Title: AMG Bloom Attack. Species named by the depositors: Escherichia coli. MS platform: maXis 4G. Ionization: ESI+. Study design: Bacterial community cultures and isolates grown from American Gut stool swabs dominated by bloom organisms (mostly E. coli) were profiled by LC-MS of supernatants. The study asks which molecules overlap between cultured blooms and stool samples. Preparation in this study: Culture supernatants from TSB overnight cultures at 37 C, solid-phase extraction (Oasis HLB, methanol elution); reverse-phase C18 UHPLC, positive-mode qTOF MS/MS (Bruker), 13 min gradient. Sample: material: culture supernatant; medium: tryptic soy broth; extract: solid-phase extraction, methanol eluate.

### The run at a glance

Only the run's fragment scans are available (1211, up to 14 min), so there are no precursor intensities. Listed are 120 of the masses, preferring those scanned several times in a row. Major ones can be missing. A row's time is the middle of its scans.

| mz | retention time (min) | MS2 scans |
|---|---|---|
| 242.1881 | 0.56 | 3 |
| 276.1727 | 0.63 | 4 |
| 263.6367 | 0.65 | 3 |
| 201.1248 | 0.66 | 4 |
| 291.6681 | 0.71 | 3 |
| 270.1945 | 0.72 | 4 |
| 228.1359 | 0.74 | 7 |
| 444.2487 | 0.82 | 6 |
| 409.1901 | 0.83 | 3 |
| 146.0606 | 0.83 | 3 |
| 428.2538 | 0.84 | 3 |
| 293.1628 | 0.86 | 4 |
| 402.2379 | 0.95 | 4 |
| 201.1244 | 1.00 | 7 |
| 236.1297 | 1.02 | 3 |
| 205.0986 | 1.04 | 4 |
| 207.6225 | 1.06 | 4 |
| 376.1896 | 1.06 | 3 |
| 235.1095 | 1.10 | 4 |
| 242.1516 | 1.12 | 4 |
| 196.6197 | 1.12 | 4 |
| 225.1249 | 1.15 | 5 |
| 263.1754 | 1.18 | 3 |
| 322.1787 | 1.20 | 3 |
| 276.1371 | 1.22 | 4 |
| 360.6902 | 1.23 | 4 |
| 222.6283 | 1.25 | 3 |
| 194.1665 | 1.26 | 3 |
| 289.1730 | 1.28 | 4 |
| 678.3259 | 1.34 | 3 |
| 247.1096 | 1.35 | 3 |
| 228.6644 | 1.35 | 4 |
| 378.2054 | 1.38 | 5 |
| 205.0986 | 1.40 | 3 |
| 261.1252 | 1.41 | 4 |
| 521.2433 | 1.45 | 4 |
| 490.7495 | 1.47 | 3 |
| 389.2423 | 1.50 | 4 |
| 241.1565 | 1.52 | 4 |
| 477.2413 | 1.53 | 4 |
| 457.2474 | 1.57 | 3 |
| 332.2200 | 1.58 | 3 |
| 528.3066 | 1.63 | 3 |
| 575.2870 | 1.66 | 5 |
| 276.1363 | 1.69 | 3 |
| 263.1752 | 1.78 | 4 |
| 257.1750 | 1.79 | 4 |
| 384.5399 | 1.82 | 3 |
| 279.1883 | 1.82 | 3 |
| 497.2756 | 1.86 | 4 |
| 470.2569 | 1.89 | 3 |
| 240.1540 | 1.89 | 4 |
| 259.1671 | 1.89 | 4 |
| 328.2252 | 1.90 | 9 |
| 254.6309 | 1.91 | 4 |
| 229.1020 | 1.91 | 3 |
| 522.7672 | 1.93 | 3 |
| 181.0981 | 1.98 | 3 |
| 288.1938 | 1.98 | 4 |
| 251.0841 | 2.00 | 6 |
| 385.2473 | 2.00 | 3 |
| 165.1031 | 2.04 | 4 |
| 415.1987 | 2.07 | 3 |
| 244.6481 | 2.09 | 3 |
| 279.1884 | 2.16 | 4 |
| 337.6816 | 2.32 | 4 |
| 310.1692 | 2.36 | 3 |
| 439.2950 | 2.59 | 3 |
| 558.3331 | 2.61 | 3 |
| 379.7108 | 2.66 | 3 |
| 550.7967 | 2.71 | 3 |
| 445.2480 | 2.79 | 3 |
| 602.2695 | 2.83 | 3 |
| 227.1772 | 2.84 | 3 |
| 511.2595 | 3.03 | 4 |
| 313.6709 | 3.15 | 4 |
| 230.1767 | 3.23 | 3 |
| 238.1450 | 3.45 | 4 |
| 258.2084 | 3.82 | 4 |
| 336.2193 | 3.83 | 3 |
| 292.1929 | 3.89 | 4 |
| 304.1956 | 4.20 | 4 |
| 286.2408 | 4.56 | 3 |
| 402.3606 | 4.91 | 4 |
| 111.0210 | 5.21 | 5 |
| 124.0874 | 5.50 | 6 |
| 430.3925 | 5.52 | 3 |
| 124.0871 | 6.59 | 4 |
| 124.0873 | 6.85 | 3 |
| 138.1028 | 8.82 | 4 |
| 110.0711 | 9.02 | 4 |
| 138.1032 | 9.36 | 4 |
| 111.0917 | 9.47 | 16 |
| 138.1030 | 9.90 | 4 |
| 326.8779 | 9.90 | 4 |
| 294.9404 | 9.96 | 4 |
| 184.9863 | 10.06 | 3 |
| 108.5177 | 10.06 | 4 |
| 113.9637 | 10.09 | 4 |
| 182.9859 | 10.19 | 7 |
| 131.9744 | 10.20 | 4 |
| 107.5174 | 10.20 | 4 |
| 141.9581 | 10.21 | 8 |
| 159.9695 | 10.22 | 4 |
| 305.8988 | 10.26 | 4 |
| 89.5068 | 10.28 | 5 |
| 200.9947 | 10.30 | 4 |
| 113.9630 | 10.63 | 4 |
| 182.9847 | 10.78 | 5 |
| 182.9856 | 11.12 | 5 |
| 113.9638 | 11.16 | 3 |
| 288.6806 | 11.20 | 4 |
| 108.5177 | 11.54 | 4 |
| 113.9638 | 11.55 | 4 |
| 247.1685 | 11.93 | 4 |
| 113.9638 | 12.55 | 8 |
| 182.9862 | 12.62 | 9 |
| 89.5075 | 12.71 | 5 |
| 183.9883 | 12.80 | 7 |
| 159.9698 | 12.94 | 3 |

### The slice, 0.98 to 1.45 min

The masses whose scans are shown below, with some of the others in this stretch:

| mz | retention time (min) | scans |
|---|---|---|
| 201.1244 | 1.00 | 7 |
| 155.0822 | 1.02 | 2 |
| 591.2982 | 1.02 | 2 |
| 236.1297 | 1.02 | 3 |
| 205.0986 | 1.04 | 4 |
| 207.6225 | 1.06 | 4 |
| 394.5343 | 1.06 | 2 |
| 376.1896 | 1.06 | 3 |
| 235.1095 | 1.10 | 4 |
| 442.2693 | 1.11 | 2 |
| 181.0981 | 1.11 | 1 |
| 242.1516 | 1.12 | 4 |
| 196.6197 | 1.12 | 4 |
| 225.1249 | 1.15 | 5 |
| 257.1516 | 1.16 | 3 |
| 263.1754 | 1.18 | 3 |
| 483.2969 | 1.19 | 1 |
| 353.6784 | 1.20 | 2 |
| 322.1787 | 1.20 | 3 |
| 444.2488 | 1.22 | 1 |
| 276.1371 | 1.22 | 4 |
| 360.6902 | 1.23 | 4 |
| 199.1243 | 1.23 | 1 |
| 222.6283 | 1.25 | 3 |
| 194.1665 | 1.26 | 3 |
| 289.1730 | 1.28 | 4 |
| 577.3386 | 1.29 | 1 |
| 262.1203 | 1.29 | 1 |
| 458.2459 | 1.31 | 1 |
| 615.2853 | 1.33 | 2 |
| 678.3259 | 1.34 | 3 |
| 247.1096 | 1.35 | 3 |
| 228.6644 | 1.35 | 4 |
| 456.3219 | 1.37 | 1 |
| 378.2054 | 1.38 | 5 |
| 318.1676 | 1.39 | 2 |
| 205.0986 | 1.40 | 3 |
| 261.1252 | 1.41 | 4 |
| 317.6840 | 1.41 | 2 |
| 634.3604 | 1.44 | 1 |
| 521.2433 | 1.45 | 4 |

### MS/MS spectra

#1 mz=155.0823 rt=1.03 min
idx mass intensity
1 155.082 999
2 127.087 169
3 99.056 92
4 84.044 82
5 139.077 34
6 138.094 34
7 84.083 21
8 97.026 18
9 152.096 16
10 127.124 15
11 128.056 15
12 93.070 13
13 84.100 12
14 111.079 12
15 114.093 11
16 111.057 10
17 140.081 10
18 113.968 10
Likely formula C7H10N2O2 ([M+H]+, ion C7H11N2O2+). This scan alone may not settle the call. Confidence 0.81.
Ranked candidates for C7H10N2O2 [M+H]+: 0.20 Cyclo-prolylglycine, O=C1NCC(=O)N2CCCC12; 0.80 something else
Annotated peaks: 155.082 C7H11N2O2+ precursor; 127.087 C6H11N2O+ (CO lost); 99.056 C4H7N2O+ (C3H4O lost); 84.044 C4H6NO+ (C3H5NO lost)

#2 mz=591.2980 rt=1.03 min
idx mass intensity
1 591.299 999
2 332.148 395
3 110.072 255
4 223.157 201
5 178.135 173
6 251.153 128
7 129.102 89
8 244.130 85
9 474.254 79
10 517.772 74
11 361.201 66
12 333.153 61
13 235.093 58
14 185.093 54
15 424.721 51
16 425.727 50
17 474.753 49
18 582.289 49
Unassigned.

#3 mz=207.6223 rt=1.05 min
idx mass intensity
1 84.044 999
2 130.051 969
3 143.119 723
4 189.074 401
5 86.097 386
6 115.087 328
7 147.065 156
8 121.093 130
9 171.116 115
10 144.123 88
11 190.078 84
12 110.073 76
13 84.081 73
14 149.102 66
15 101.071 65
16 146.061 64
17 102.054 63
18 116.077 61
Unknown.

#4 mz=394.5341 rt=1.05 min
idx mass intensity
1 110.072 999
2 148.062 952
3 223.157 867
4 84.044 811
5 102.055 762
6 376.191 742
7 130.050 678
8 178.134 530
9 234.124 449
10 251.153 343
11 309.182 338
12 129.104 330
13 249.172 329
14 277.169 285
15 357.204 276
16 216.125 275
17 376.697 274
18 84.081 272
Low-mass fragments fit 129.104 C6H13N2O+, 102.055 C4H8NO2+, 84.081 C5H10N+, 84.044 C4H6NO+.

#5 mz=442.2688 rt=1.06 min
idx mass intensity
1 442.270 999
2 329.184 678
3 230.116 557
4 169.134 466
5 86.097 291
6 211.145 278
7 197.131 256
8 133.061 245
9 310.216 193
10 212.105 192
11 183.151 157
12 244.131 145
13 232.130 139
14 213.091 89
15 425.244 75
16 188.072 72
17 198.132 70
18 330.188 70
Likely formula C20H35N5O6 ([M+H]+, ion C20H36N5O6+). Confidence 0.82.
Annotated peaks: 442.270 C20H36N5O6+ precursor; 232.130 C9H18N3O4+; 230.116 C14H16NO2+; 213.091 C14H13O2+; 212.105 C14H14NO+; 197.131 C15H17+; 188.072 C11H10NO2+; 169.134 C9H17N2O+; 133.061 C4H9N2O3+; 86.097 C5H12N+

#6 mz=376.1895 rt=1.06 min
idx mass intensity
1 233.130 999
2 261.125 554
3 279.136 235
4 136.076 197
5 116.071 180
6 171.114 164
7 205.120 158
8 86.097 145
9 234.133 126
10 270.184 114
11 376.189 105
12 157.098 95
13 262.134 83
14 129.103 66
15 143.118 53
[M+H]+ of C19H25N3O5; probably Pro-Tyr-Pro, O=C(NC(Cc1ccc(O)cc1)C(=O)N1CCCC1C(=O)O)C1CCCN1 or a near isomer. Confidence 0.71.
Annotated peaks: 376.189 C19H26N3O5+ precursor; 270.184 C18H24NO+; 262.134 C17H16N3+; 157.098 C7H13N2O2+; 143.118 C7H15N2O+; 136.076 C8H10NO+; 129.103 C6H13N2O+; 116.071 C5H10NO2+; 86.097 C5H12N+

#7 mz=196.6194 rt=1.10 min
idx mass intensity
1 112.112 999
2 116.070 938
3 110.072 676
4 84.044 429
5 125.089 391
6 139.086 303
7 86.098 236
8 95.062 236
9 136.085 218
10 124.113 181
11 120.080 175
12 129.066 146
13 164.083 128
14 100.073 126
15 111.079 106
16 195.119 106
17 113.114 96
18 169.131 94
Not annotated.

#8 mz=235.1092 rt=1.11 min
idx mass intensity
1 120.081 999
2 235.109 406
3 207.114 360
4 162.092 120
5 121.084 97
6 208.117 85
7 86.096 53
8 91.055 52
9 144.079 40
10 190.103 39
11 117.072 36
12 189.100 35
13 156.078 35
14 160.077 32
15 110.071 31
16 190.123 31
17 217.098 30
Tentatively CYCLO(-PHE-SER), O=C1NC(Cc2ccccc2)C(=O)NC1CO or a related isomer (C12H14N2O3, [M+H]+). Confidence 0.64.
Annotated peaks: 235.109 C12H15N2O3+ precursor; 207.114 C11H15N2O2+ (CO lost); 162.092 C10H12NO+ (C2H3NO2 lost); 144.079 C10H10N+ (C2H5NO3 lost); 120.081 C8H10N+; 91.055 C7H7+

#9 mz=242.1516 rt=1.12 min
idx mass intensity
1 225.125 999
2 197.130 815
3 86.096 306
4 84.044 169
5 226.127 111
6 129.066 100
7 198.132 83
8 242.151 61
Tentatively CC(C)CC1NC(=O)C(CCC(N)=O)NC1=O or a related isomer (C11H19N3O3, [M+H]+). Confidence 0.63. Likely class: Carboxylic acids and derivatives.
Annotated peaks: 242.151 C11H20N3O3+ precursor; 225.125 C11H17N2O3+ (NH3 lost); 197.130 C10H17N2O2+ (CH3NO lost); 129.066 C5H9N2O2+; 86.096 C5H12N+; 84.044 C4H6NO+

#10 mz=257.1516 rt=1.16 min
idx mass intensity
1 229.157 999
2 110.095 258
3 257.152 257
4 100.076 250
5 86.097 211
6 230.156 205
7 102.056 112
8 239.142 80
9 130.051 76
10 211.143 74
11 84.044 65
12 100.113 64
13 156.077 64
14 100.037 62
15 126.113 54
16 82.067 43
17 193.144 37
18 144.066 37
Ion formula probably C12H21N2O4+.

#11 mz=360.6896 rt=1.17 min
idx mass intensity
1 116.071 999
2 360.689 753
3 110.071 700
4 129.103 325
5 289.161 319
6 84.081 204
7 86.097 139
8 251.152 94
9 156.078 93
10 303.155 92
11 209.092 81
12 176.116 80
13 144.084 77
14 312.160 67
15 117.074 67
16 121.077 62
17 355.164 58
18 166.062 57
Low-mass fragments fit 116.071 C5H10NO2+, 86.097 C5H12N+, 84.081 C5H10N+.

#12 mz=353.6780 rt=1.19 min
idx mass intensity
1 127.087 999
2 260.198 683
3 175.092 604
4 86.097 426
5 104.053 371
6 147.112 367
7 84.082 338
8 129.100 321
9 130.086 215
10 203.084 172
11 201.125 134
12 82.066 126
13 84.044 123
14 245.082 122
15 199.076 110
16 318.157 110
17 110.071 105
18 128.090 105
Low-mass fragments fit 86.097 C5H12N+, 84.082 C5H10N+, 84.044 C4H6NO+, 82.066 C5H8N+.

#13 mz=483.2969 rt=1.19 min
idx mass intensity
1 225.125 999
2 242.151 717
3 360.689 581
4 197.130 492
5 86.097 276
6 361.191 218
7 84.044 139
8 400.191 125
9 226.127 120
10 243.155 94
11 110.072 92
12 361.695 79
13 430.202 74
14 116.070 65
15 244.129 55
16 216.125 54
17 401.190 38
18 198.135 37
Elutes with scan 9, and together they fit one molecule, C11H19N3O3, as [M+H]+ there and [2M+H]+ here. From this scan alone: The ion at 242.151 would be the monomer if this is a proton-bound dimer. Low-mass fragments fit 116.070 C5H10NO2+, 86.097 C5H12N+, 84.044 C4H6NO+.

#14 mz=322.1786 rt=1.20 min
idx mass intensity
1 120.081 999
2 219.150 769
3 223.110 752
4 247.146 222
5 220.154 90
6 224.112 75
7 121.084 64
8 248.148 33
[M+H]+ of C16H23N3O4; probably Val-Phe-Gly, CC(C)C(N)C(=O)NC(Cc1ccccc1)C(=O)NCC(=O)O or a near isomer. Confidence 0.79.
Annotated peaks: 247.146 C14H19N2O2+ (C2H5NO2 lost); 219.150 C13H19N2O+; 120.081 C8H10N+

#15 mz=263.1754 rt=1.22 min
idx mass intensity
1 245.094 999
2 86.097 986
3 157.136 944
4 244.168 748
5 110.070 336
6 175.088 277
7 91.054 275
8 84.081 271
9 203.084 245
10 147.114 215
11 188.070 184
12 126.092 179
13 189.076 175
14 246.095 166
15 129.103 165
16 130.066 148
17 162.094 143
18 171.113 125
Low-mass fragments fit 129.103 C6H13N2O+, 126.092 C7H12NO+, 86.097 C5H12N+, 84.081 C5H10N+.

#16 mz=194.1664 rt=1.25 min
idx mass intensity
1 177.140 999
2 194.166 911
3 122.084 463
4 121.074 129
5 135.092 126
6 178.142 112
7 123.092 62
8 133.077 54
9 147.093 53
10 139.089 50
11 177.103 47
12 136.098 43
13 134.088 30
Likely formula C11H19N3 ([M+H]+, ion C11H20N3+). Confidence 0.87.
Annotated peaks: 194.166 C11H20N3+ precursor; 177.140 C11H17N2+ (NH3 lost); 135.092 C8H11N2+ (C3H9N lost); 123.092 C7H11N2+ (C4H9N lost); 121.074 C7H9N2+ (C4H11N lost)

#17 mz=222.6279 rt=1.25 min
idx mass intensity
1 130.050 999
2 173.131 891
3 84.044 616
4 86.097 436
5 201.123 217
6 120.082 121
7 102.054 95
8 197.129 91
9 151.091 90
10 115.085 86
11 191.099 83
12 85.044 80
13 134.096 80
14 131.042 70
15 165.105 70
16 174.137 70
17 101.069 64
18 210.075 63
No annotation.

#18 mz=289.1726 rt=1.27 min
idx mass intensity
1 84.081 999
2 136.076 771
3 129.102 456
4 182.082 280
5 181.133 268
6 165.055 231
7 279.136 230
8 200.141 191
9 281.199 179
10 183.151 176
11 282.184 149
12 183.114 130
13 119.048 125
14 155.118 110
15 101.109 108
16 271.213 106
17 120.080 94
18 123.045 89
Low-mass fragments fit 101.109 C5H13N2+, 84.081 C5H10N+.

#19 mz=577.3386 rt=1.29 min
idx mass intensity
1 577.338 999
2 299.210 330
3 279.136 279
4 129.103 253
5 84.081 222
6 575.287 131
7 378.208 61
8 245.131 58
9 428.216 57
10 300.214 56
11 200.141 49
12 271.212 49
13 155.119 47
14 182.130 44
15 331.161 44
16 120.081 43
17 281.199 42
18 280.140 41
Likely formula C28H44N6O7 ([M+H]+, ion C28H45N6O7+). Confidence 0.80.
Annotated peaks: 577.338 C28H45N6O7+ precursor; 331.161 C13H23N4O6+; 271.212 C13H27N4O2+; 245.131 C19H17+; 129.103 C6H13N2O+; 120.081 C8H10N+; 84.081 C5H10N+

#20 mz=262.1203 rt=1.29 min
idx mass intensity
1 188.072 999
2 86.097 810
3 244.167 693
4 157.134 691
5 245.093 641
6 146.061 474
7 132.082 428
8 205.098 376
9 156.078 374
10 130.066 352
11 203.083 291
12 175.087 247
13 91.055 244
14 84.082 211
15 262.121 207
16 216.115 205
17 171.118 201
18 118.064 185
Ion formula C13H16N3O3+; adduct and structure open. Confidence 1.00.
Annotated peaks: 262.121 C13H16N3O3+ precursor; 245.093 C13H13N2O3+ (NH3 lost); 216.115 C12H14N3O+ (CH2O2 lost); 205.098 C11H13N2O2+ (C2H3NO lost); 203.083 C11H11N2O2+ (C2H5NO lost); 175.087 C10H11N2O+ (C3H5NO2 lost); 146.061 C9H8NO+; 132.082 C9H10N+; 130.066 C9H8N+; 118.064 C8H8N+; 91.055 C7H7+; 86.097 C5H12N+; 84.082 C5H10N+

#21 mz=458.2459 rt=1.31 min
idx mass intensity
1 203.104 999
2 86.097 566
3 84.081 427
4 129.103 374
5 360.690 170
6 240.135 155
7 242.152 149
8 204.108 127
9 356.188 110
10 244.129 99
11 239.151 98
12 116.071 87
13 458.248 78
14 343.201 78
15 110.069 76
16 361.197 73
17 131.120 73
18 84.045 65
Low-mass fragments fit 129.103 C6H13N2O+, 116.071 C5H10NO2+, 86.097 C5H12N+, 84.081 C5H10N+, 84.045 C4H6NO+.

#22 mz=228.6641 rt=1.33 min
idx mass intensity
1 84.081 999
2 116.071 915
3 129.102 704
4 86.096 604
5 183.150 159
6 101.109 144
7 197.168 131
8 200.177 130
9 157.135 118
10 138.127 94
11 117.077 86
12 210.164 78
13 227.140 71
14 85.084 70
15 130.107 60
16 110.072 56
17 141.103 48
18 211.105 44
No annotation.

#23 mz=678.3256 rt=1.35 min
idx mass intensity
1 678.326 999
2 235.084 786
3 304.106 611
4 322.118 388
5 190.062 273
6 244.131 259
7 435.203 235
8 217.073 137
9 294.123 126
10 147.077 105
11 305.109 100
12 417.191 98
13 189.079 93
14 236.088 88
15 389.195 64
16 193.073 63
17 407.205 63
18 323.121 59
Ion formula probably C29H44N9O10+. Confidence 0.84.
Annotated peaks: 678.326 C29H44N9O10+ precursor; 147.077 C5H11N2O3+

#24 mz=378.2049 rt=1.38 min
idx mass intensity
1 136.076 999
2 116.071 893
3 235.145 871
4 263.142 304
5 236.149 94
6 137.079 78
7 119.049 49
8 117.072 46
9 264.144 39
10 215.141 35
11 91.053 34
Likely formula C19H27N3O5 ([M+H]+, ion C19H28N3O5+). Confidence 0.96.
Ranked candidates for C19H27N3O5 [M+H]+: 0.27 Val-Tyr-Pro, CC(C)C(N)C(=O)NC(Cc1ccc(O)cc1)C(=O)N1CCCC1C(=O)O; 0.20 Tyr-Val-Pro, CC(C)C(NC(=O)C(N)Cc1ccc(O)cc1)C(=O)N1CCCC1C(=O)O; 0.53 something else
Annotated peaks: 136.076 C8H10NO+; 119.049 C8H7O+; 116.071 C5H10NO2+

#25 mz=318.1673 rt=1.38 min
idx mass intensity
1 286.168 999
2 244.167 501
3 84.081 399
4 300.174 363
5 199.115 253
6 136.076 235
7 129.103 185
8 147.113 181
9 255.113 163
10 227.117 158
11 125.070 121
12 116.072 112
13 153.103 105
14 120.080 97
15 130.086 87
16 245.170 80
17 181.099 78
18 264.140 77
Ion formula probably C13H24N3O6+. The call may need more than this one scan.

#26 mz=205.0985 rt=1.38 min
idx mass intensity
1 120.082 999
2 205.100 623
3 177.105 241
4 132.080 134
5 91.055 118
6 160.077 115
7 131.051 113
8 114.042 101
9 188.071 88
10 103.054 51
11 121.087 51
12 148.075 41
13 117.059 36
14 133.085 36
Neutral losses: CH3NO to 160.077. Ranked ion formulas (unconfirmed): C11H13N2O2+ 0.77. If right, neutral C11H12N2O2, [M+H]+. Under C11H13N2O2+: fragment formulas: 188.071 C11H10NO2+, 148.075 C9H10NO+, 132.080 C9H10N+, 120.082 C8H10N+, 103.054 C8H7+, 91.055 C7H7+. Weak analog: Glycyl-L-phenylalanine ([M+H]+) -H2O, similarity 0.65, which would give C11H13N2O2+.

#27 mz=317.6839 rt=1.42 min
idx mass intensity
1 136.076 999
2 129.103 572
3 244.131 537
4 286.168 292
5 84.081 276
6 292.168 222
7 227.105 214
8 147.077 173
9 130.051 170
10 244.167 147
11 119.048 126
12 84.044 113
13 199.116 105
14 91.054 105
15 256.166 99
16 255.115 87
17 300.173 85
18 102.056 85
Low-mass fragments fit 102.056 C4H8NO2+, 91.054 C7H7+, 84.081 C5H10N+, 84.044 C4H6NO+.

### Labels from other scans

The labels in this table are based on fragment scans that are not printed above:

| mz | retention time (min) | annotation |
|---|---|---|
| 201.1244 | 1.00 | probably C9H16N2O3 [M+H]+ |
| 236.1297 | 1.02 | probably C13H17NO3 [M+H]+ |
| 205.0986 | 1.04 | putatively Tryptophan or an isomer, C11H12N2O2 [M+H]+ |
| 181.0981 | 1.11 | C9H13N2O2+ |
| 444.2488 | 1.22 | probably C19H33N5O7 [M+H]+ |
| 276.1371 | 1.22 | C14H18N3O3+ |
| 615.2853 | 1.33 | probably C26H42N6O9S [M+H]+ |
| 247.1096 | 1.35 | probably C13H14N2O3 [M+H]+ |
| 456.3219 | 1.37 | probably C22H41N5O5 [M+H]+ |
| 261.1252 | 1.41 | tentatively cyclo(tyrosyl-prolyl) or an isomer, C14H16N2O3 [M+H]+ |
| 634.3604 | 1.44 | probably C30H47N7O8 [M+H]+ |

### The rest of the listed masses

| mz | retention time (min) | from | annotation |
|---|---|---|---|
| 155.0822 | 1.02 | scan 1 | probably C7H10N2O2 [M+H]+ |
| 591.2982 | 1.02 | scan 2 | unknown |
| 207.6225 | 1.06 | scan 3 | unknown |
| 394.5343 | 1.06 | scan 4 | unknown |
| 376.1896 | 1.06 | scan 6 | likely Pro-Tyr-Pro or an isomer, C19H25N3O5 [M+H]+ |
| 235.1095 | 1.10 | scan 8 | tentatively CYCLO(-PHE-SER) or an isomer, C12H14N2O3 [M+H]+ |
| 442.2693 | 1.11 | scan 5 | probably C20H35N5O6 [M+H]+ |
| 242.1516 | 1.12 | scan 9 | tentatively CC(C)CC1NC(=O)C(CCC(N)=O)NC1=O or an isomer, C11H19N3O3 [M+H]+ |
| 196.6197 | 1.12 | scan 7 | unknown |
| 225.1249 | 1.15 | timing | probably [M+H-NH3]+ of the molecule that gives 242.1516 (tentatively CC(C)CC1NC(=O)C(CCC(N)=O)NC1=O or an isomer) |
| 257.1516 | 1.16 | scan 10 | tentatively C12H21N2O4+ |
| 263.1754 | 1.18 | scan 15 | unknown |
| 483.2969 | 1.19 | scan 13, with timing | probably [2M+H]+ of the molecule that gives 242.1516 (tentatively CC(C)CC1NC(=O)C(CCC(N)=O)NC1=O or an isomer) |
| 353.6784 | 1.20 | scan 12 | unknown |
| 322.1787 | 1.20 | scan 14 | likely Val-Phe-Gly or an isomer, C16H23N3O4 [M+H]+ |
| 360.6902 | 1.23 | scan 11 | unknown |
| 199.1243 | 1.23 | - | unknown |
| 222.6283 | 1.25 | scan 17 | unknown |
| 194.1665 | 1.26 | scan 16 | probably C11H19N3 [M+H]+ |
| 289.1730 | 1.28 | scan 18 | unknown |
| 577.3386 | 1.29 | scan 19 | probably C28H44N6O7 [M+H]+ |
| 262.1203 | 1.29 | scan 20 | C13H16N3O3+ |
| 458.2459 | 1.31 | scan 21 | unknown |
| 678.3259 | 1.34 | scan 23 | tentatively C29H44N9O10+ |
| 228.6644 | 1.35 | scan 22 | unknown |
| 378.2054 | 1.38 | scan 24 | probably C19H27N3O5 [M+H]+ |
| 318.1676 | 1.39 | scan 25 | tentatively C13H24N3O6+ |
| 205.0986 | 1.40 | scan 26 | unknown |
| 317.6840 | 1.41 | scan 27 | unknown |
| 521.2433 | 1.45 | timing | probably [2M+H]+ of the molecule that gives 261.1252 (tentatively cyclo(tyrosyl-prolyl) or an isomer) |

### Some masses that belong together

- At 1.12 min, 3 masses probably come from one molecule, tentatively CC(C)CC1NC(=O)C(CCC(N)=O)NC1=O or an isomer (C11H19N3O3): 242.1516 [M+H]+, 483.2969 [2M+H]+ and 225.1249 [M+H-NH3]+.
- At 1.41 min, 2 masses probably come from one molecule, tentatively cyclo(tyrosyl-prolyl) or an isomer (C14H16N2O3): 261.1252 [M+H]+ and 521.2433 [2M+H]+.